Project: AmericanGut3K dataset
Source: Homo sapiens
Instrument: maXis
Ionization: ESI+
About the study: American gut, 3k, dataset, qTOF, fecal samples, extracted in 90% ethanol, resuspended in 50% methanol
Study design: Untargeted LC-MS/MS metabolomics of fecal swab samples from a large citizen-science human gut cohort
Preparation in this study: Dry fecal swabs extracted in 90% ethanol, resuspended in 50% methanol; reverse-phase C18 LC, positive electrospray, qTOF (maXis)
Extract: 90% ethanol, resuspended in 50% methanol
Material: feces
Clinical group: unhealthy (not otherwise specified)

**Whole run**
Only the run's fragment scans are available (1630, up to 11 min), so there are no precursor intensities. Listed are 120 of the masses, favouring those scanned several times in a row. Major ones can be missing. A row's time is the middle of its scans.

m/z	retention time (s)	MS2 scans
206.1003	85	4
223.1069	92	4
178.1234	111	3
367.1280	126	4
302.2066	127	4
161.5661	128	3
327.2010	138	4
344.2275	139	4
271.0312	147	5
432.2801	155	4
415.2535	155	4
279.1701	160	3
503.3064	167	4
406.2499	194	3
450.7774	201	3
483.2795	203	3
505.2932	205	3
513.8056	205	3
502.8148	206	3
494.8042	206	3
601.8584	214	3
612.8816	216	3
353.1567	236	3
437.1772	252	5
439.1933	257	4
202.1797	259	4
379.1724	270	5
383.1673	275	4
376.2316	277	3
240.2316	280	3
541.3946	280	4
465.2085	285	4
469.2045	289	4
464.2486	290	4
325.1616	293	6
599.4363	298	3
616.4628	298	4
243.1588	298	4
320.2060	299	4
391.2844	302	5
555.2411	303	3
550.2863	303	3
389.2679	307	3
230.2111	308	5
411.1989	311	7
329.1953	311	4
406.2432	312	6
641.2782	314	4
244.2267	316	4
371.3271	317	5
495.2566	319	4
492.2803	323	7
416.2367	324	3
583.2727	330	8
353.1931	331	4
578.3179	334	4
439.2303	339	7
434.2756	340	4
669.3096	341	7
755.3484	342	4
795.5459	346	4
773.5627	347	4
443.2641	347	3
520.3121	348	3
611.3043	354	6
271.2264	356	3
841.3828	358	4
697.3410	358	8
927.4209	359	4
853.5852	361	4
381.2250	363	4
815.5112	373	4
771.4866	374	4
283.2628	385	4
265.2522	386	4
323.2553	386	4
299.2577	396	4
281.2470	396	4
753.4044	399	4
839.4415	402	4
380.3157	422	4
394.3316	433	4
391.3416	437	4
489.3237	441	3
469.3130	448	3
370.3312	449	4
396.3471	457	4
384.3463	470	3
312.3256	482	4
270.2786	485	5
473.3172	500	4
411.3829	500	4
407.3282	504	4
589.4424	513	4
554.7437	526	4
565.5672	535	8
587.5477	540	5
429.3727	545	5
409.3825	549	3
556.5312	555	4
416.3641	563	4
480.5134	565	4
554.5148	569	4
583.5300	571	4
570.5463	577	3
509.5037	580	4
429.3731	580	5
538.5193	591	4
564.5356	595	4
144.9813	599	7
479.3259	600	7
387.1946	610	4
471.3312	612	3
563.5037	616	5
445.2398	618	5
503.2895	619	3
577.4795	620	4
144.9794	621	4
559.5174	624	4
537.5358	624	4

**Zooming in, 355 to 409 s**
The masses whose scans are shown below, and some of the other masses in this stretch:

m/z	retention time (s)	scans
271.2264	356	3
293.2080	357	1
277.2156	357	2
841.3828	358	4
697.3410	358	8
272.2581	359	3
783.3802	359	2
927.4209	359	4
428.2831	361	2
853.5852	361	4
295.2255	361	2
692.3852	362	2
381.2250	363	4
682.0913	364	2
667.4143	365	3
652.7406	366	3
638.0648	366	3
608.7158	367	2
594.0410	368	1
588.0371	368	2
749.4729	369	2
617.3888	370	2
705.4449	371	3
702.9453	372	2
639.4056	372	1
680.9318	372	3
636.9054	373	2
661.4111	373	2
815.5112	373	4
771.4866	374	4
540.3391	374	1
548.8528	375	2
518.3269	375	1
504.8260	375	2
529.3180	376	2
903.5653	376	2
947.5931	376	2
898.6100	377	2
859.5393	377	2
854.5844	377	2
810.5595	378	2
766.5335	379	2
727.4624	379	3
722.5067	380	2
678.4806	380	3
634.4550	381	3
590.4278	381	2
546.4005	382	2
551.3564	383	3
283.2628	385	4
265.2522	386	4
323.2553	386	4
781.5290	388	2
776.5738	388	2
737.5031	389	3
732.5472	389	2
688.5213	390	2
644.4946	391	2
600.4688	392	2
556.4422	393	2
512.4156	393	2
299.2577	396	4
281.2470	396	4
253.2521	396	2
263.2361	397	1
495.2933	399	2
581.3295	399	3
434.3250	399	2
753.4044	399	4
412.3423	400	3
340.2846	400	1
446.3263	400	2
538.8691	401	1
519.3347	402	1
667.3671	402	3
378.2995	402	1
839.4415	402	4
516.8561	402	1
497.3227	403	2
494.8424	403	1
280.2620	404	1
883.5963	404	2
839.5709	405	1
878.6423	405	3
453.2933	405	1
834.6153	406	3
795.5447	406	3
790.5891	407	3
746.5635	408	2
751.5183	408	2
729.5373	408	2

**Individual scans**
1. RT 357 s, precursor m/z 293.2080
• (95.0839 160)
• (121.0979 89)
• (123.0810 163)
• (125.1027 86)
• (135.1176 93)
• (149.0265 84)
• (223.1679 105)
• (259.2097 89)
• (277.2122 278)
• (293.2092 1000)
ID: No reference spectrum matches. No formula scored well.

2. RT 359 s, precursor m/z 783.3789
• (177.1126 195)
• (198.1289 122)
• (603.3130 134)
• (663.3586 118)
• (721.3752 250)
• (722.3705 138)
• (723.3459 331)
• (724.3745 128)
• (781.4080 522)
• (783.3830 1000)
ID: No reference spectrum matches. No formula scored well. Neutral losses: C6H12O6 to 603.3130.

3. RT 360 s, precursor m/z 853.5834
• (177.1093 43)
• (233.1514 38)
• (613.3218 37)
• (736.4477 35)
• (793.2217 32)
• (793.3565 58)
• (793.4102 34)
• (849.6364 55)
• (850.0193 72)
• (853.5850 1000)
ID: Best ion formula, uncertain: C42H86NaO15+. This ion alone may not settle the call.

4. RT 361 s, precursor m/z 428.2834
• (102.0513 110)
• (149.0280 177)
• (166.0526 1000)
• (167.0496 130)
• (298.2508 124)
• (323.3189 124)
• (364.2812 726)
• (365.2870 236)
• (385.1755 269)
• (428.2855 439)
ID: C23H42NO4S+; most likely C23H41NO4S as [M+H]+. No structure assigned.

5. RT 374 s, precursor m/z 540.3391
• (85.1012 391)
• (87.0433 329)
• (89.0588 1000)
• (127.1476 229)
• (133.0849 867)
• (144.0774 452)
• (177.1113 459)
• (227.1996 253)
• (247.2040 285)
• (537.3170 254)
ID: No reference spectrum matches. No formula scored well. Small ions: 127.1476 C9H19+, 89.0588 C4H9O2+, 87.0433 C4H7O2+, 85.1012 C6H13+. Often a marker: 89.0588 (polyethylene glycol unit); isomers are possible.

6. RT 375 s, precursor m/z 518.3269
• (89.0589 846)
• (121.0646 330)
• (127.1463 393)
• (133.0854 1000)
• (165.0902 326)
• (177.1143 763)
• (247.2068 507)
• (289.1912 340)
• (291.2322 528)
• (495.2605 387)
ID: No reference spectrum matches. No formula scored well. Small ions: 133.0854 C6H13O3+, 121.0646 C8H9O+, 89.0589 C4H9O2+. Often a marker: 133.0854 (polyethylene glycol unit), 89.0589 (polyethylene glycol unit); isomers are possible.

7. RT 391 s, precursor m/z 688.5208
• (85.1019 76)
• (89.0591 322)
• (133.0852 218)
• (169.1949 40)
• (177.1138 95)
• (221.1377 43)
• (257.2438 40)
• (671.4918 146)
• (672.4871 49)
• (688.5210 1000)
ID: Composition C34H74NO12+; not identified further. Estimated probability 0.95. Class: Organooxygen compounds.
Peak formulas, by exact mass: 688.5210: C34H74NO12+ precursor | 672.4871: C33H70NO12+ | 671.4918: C34H71O12+ | 221.1377: C10H21O5+ | 177.1138: C11H15NO+• | 169.1949: C12H25+ | 133.0852: C6H13O3+ | 89.0591: C4H9O2+

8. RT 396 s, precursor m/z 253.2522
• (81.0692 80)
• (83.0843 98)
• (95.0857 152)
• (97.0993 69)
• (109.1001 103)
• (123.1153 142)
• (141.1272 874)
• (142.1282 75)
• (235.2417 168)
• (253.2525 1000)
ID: C17H33O+; most likely C17H32O as [M+H]+. No structure assigned. Estimated probability 0.72.
Peak formulas, by exact mass: 253.2525: C17H33O+ precursor | 235.2417: C17H31+ | 141.1272: C9H17O+ | 123.1153: C9H15+ | 109.1001: C8H13+ | 95.0857: C7H11+ | 83.0843: C6H11+ | 81.0692: C6H9+

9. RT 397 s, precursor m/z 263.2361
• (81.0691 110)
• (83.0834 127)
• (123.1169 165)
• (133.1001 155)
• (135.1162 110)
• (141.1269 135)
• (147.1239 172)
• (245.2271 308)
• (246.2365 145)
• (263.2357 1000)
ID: Composition C18H31O+; not identified further.

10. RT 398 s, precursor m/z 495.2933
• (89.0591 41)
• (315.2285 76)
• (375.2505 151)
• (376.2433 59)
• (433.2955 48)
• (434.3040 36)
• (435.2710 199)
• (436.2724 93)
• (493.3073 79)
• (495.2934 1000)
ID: Composition C25H44NaO8+; not identified further. A better scan would help confirm this.

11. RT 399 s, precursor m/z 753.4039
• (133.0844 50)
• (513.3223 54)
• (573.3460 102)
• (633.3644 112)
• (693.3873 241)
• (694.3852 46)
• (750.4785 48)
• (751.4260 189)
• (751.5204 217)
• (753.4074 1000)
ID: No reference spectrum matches. No formula scored well.

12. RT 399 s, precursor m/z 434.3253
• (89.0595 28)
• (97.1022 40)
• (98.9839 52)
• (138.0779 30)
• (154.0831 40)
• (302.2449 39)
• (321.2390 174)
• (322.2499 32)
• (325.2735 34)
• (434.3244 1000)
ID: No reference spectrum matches. No formula scored well. Small ions: 89.0595 C4H9O2+. Often a marker: 89.0595 (polyethylene glycol unit); isomers are possible.

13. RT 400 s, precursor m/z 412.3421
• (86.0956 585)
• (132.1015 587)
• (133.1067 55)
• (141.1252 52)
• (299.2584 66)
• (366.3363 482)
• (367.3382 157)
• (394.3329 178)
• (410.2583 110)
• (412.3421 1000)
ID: Composition C24H46NO4+; not identified further. A better scan would help confirm this. Estimated probability 0.97.
Peak formulas, by exact mass: 412.3421: C24H46NO4+ precursor | 366.3363: C23H44NO2+ | 299.2584: C21H33N+• | 132.1015: C6H14NO2+ | 86.0956: C5H12N+

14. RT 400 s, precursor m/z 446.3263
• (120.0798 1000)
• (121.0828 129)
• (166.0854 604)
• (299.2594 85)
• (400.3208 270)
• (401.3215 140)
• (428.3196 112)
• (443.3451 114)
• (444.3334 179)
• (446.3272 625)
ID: Composition C27H44NO4+; not identified further. Estimated probability 0.99. Class: Carboxylic acids and derivatives.
Peak formulas, by exact mass: 446.3272: C27H44NO4+ precursor | 400.3208: C26H42NO2+ | 166.0854: C9H12NO2+ | 120.0798: C8H10N+

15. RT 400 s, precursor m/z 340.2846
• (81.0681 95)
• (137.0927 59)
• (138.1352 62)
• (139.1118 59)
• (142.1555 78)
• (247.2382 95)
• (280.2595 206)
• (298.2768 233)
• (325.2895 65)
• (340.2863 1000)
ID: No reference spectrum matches. No formula scored well.

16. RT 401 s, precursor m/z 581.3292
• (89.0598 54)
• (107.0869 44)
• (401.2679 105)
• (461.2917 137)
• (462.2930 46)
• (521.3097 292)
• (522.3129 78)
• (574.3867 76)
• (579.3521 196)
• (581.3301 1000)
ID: Best ion formula, uncertain: C31H49O10+. A better scan would help confirm this.

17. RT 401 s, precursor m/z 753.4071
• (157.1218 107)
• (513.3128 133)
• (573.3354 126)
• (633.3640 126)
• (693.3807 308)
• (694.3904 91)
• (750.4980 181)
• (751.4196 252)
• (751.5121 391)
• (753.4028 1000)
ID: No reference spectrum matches. No formula scored well. Small ions: 157.1218 C9H17O2+.

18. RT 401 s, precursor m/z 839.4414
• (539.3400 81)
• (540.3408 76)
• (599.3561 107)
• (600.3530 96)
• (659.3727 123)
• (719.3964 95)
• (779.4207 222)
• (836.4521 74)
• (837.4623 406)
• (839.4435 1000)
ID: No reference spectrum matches. No formula scored well.

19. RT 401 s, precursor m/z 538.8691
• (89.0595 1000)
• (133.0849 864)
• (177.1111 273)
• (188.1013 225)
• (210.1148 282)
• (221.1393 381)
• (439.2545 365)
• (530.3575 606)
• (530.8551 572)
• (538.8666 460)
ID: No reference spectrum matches. No formula scored well. Small ions: 89.0595 C4H9O2+. Often a marker: 89.0595 (polyethylene glycol unit); isomers are possible.

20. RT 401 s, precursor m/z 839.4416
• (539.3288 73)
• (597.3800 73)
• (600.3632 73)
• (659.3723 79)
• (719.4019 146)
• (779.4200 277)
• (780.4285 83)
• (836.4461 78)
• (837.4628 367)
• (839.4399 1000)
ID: Best ion formula, uncertain: C41H68NaO16+. A better scan would help confirm this. Estimated probability 0.79.
Peak formulas, by exact mass: 839.4399: C41H68NaO16+ precursor | 780.4285: C41H64O14+• | 779.4200: C41H63O14+ | 659.3723: C35H56NaO10+ | 597.3800: C29H57O12+

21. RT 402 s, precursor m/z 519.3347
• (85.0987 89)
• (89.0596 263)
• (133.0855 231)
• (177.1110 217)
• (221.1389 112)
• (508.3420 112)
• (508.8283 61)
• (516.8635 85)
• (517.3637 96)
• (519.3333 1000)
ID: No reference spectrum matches. No formula scored well. Small ions: 133.0855 C6H13O3+, 89.0596 C4H9O2+. Often a marker: 133.0855 (polyethylene glycol unit), 89.0596 (polyethylene glycol unit); isomers are possible.

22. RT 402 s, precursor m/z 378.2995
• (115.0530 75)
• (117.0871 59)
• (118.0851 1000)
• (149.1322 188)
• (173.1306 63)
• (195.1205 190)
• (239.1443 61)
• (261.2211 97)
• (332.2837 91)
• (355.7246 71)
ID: Composition C23H40NO3+; not identified further. Estimated probability 0.99. Class: Carboxylic acids and derivatives.
Peak formulas, by exact mass: 261.2211: C18H29O+ | 149.1322: C11H17+ | 118.0851: C5H12NO2+ | 115.0530: C9H7+

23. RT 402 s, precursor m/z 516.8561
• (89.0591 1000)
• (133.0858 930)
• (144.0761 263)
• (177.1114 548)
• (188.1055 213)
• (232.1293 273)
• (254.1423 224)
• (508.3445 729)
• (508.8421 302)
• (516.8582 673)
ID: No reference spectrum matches. No formula scored well. Small ions: 144.0761 C5H10N3O2+, 133.0858 C6H13O3+, 89.0591 C4H9O2+. Often a marker: 133.0858 (polyethylene glycol unit), 89.0591 (polyethylene glycol unit); isomers are possible.

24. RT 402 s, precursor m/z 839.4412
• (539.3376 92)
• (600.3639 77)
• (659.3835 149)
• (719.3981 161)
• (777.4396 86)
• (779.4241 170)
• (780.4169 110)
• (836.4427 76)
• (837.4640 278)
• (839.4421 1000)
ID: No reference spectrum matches. No formula scored well.

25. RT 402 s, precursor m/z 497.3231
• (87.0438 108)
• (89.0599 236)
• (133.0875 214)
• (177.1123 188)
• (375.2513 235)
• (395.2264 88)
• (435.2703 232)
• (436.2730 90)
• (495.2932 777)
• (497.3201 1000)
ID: Best ion formula, uncertain: C29H46NaO5+. This ion alone may not settle the call.

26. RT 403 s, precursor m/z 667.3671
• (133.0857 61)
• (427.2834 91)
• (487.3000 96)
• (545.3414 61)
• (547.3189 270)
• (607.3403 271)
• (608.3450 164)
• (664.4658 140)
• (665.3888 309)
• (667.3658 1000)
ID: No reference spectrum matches. No formula scored well. Small ions: 133.0857 C6H13O3+. Often a marker: 133.0857 (polyethylene glycol unit); isomers are possible.

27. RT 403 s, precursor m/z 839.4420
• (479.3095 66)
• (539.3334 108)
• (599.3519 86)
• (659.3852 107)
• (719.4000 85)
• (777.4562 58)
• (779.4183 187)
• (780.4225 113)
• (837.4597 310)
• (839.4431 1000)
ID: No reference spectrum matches. No formula scored well. Neutral losses: C2H4O2 to 779.4183.

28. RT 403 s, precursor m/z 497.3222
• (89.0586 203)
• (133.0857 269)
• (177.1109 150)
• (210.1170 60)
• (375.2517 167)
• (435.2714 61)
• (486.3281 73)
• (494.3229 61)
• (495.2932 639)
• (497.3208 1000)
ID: Best ion formula, uncertain: C29H46NaO5+. This ion alone may not settle the call. Estimated probability 0.60.
Peak formulas, by exact mass: 497.3208: C29H46NaO5+ precursor | 375.2517: C23H35O4+

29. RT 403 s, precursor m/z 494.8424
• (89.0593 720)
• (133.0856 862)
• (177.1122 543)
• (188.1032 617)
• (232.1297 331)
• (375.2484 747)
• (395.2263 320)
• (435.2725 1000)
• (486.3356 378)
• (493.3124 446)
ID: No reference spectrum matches. No formula scored well. Small ions: 133.0856 C6H13O3+, 89.0593 C4H9O2+. Often a marker: 133.0856 (polyethylene glycol unit), 89.0593 (polyethylene glycol unit); isomers are possible.

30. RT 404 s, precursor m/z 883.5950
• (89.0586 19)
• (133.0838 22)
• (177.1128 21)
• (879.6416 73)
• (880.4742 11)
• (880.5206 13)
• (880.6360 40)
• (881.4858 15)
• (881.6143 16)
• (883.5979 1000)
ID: Best ion formula, uncertain: C43H88NaO16+. This ion alone may not settle the call.

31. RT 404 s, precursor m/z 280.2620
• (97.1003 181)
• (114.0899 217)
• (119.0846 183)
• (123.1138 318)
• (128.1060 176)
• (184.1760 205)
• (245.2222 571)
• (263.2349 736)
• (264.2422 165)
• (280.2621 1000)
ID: Composition C18H34NO+; not identified further. A better scan would help confirm this.

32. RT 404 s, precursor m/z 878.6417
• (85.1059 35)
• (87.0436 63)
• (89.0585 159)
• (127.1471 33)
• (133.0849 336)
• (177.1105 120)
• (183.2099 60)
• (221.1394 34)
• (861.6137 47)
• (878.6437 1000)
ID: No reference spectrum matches. No formula scored well. Neutral losses: NH3 to 861.6137. Small ions: 127.1471 C9H19+, 87.0436 C4H7O2+.

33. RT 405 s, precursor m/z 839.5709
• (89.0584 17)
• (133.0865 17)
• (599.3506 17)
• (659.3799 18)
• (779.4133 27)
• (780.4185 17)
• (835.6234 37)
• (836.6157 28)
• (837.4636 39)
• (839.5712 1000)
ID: Best ion formula, uncertain: C41H84NaO15+. This ion alone may not settle the call.

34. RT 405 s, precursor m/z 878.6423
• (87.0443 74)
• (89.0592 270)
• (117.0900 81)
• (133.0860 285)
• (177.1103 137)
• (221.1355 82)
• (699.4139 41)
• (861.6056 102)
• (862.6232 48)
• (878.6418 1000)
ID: C43H92NO16+; most likely C43H88O16 as [M+NH4]+. No structure assigned. A better scan would help confirm this. Estimated probability 0.70.
Peak formulas, by exact mass: 878.6418: C43H92NO16+ precursor | 133.0860: C6H13O3+ | 117.0900: C6H13O2+ | 89.0592: C4H9O2+ | 87.0443: C4H7O2+
Chance of each structure for C43H88O16 [M+NH4]+: CCCCCCCCCCCCCOCCOCCOCCOCCOCCOCCOCCOCCOCCOCCOCCOCCOCCOCCOCCO, p=30% | other, p=70%

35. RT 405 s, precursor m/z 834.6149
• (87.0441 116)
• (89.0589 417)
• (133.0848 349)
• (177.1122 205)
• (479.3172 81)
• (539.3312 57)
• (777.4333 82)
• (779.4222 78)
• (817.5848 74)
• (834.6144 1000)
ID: C41H88NO15+; most likely C41H84O15 as [M+NH4]+. No structure assigned. A better scan would help confirm this. Estimated probability 0.70.
Peak formulas, by exact mass: 834.6144: C41H88NO15+ precursor | 817.5848: C41H85O15+ | 177.1122: C8H17O4+ | 133.0848: C6H13O3+ | 89.0589: C4H9O2+ | 87.0441: C4H7O2+
Chance of each structure for C41H84O15 [M+NH4]+: CCCCCCCCCCCCCOCCOCCOCCOCCOCCOCCOCCOCCOCCOCCOCCOCCOCCOCCO, p=27% | other, p=73%

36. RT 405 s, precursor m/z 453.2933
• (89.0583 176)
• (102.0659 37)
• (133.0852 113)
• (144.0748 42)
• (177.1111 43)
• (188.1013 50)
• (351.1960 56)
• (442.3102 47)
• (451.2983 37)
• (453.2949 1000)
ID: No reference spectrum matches. No formula scored well. Small ions: 133.0852 C6H13O3+, 102.0659 C3H8N3O+. Often a marker: 133.0852 (polyethylene glycol unit); isomers are possible.

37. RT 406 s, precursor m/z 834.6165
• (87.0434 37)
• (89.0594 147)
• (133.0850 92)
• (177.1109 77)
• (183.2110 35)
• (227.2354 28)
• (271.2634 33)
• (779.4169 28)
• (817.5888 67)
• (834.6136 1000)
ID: Best ion formula, uncertain: C41H88NO15+. Estimated probability 0.68.
Peak formulas, by exact mass: 834.6136: C41H88NO15+ precursor | 227.2354: C15H31O+ | 177.1109: C8H17O4+ | 133.0850: C6H13O3+ | 89.0594: C4H9O2+ | 87.0434: C4H7O2+
Chance of each structure for C41H84O15 [M+NH4]+: CCCCCCCCCCCCCOCCOCCOCCOCCOCCOCCOCCOCCOCCOCCOCCOCCOCCOCCO, p=32% | CC(C)CCCCCCCCCCOCCOCCOCCOCCOCCOCCOCCOCCOCCOCCOCCOCCOCCOCCO, p=5% | other, p=63%

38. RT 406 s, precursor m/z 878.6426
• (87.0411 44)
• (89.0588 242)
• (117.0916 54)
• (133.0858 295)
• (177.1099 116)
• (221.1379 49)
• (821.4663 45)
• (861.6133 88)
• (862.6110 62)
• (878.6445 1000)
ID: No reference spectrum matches. No formula scored well. Neutral losses: NH3 to 861.6133. Small ions: 133.0858 C6H13O3+, 89.0588 C4H9O2+. Often a marker: 133.0858 (polyethylene glycol unit), 89.0588 (polyethylene glycol unit); isomers are possible.

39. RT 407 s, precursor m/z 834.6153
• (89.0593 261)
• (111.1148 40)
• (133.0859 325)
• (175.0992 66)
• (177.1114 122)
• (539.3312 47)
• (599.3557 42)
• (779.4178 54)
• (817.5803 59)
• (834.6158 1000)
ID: Best ion formula, uncertain: C41H88NO15+. Estimated probability 0.68.
Peak formulas, by exact mass: 834.6158: C41H88NO15+ precursor | 177.1114: C8H17O4+ | 175.0992: C11H13NO+• | 133.0859: C6H13O3+ | 89.0593: C4H9O2+

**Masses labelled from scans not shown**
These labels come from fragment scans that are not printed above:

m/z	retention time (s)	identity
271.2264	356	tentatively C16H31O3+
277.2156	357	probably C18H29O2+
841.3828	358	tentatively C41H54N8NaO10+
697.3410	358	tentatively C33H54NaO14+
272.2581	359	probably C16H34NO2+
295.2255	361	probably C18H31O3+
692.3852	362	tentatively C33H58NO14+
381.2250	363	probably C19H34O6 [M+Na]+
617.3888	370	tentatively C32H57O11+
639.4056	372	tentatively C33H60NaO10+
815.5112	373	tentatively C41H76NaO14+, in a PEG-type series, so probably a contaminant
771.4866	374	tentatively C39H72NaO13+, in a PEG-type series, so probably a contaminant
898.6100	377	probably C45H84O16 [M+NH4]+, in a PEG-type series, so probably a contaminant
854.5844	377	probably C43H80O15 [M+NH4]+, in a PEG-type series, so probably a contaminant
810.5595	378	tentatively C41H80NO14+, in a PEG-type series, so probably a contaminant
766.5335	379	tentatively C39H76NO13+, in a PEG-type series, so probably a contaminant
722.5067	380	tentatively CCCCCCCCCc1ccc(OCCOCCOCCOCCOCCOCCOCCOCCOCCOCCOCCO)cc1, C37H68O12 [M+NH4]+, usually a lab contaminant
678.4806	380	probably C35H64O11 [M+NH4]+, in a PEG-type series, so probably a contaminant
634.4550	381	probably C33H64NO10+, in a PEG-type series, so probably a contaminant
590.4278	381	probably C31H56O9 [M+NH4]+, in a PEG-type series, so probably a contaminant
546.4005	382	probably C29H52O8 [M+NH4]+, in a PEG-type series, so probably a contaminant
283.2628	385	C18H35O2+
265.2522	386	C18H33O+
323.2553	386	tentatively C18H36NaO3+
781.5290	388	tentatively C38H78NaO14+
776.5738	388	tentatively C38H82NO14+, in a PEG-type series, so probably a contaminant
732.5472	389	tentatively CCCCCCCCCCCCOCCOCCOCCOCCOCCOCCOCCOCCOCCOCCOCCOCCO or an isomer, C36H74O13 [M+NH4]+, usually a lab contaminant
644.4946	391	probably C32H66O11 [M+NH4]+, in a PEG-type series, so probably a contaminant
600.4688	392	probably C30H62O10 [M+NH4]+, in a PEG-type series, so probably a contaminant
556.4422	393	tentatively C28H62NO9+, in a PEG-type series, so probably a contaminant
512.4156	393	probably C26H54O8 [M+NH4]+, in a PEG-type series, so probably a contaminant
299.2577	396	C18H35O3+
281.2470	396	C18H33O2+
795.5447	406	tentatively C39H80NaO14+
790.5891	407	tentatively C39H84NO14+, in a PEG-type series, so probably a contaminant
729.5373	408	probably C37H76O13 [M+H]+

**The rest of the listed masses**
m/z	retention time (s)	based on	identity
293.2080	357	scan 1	unassigned
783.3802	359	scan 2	unassigned
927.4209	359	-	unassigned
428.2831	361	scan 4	probably C23H41NO4S [M+H]+
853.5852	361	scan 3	tentatively C42H86NaO15+
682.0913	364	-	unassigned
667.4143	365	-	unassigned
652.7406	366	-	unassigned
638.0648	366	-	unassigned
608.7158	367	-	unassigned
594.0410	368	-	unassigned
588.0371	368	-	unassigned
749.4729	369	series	probably a PEG-type polymer or detergent, in a series with steps of C2H4O
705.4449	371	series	probably a PEG-type polymer or detergent, in a series with steps of C2H4O
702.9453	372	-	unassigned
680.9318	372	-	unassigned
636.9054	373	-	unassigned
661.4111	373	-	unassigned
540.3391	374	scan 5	unassigned
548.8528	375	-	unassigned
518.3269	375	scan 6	unassigned
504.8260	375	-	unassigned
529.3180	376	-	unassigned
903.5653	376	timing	probably [M+Na]+ of the molecule that gives 898.6100 (C45H84O16), in a PEG-type series, so probably a contaminant
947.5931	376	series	probably a PEG-type polymer or detergent, in a series with steps of C2H4O
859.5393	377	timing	probably [M+Na]+ of the molecule that gives 854.5844 (C43H80O15), in a PEG-type series, so probably a contaminant
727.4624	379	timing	probably [M+Na]+ of the molecule that gives 722.5067 (C37H68O12), usually a lab contaminant
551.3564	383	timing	probably [M+Na]+ of the molecule that gives 546.4005 (C29H52O8), in a PEG-type series, so probably a contaminant
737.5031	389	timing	probably [M+Na]+ of the molecule that gives 732.5472 (C36H74O13), usually a lab contaminant
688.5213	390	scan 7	C34H74NO12+, in a PEG-type series, so probably a contaminant
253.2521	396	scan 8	probably C17H32O [M+H]+
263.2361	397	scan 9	probably C18H31O+
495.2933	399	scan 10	probably C25H44NaO8+
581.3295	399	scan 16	tentatively C31H49O10+
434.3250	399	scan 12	unassigned
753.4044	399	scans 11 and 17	unassigned
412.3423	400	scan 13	probably C24H46NO4+
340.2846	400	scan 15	unassigned
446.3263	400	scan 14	C27H44NO4+
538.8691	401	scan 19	unassigned
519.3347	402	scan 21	unassigned
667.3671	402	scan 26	unassigned
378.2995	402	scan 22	C23H40NO3+
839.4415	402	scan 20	tentatively C41H68NaO16+
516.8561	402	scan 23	unassigned
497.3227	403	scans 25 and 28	tentatively C29H46NaO5+
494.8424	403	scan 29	unassigned
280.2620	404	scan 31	probably C18H34NO+
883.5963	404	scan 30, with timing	probably [M+Na]+ of the molecule that gives 878.6423 (C43H88O16), in a PEG-type series, so probably a contaminant
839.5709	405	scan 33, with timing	probably [M+Na]+ of the molecule that gives 834.6153 (C41H84O15), in a PEG-type series, so probably a contaminant
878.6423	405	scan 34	probably C43H88O16 [M+NH4]+, in a PEG-type series, so probably a contaminant
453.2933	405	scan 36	unassigned
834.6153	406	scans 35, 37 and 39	probably C41H84O15 [M+NH4]+, in a PEG-type series, so probably a contaminant
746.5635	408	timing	probably [M+NH4]+ of the molecule that gives 729.5373 (C37H76O13)
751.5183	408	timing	probably [M+Na]+ of the molecule that gives 729.5373 (C37H76O13)

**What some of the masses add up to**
- At 377 s, 2 masses probably come from one molecule, C45H84O16, in a PEG-type series, so probably a contaminant: 898.6100 [M+NH4]+ and 903.5653 [M+Na]+.
- At 377 s, 2 masses probably come from one molecule, C43H80O15, in a PEG-type series, so probably a contaminant: 854.5844 [M+NH4]+ and 859.5393 [M+Na]+.
- At 380 s, 2 masses probably come from one molecule, tentatively CCCCCCCCCc1ccc(OCCOCCOCCOCCOCCOCCOCCOCCOCCOCCOCCO)cc1 (C37H68O12), usually a lab contaminant: 722.5067 [M+NH4]+ and 727.4624 [M+Na]+.
- At 382 s, 2 masses probably come from one molecule, C29H52O8, in a PEG-type series, so probably a contaminant: 546.4005 [M+NH4]+ and 551.3564 [M+Na]+.
- At 389 s, 2 masses probably come from one molecule, tentatively CCCCCCCCCCCCOCCOCCOCCOCCOCCOCCOCCOCCOCCOCCOCCOCCO or an isomer (C36H74O13), usually a lab contaminant: 732.5472 [M+NH4]+ and 737.5031 [M+Na]+.
- At 405 s, 2 masses probably come from one molecule, C43H88O16, in a PEG-type series, so probably a contaminant: 878.6423 [M+NH4]+ and 883.5963 [M+Na]+.
- At 406 s, 2 masses probably come from one molecule, C41H84O15, in a PEG-type series, so probably a contaminant: 834.6153 [M+NH4]+ and 839.5709 [M+Na]+.
- At 408 s, 3 masses probably come from one molecule, C37H76O13: 729.5373 [M+H]+, 751.5183 [M+Na]+ and 746.5635 [M+NH4]+.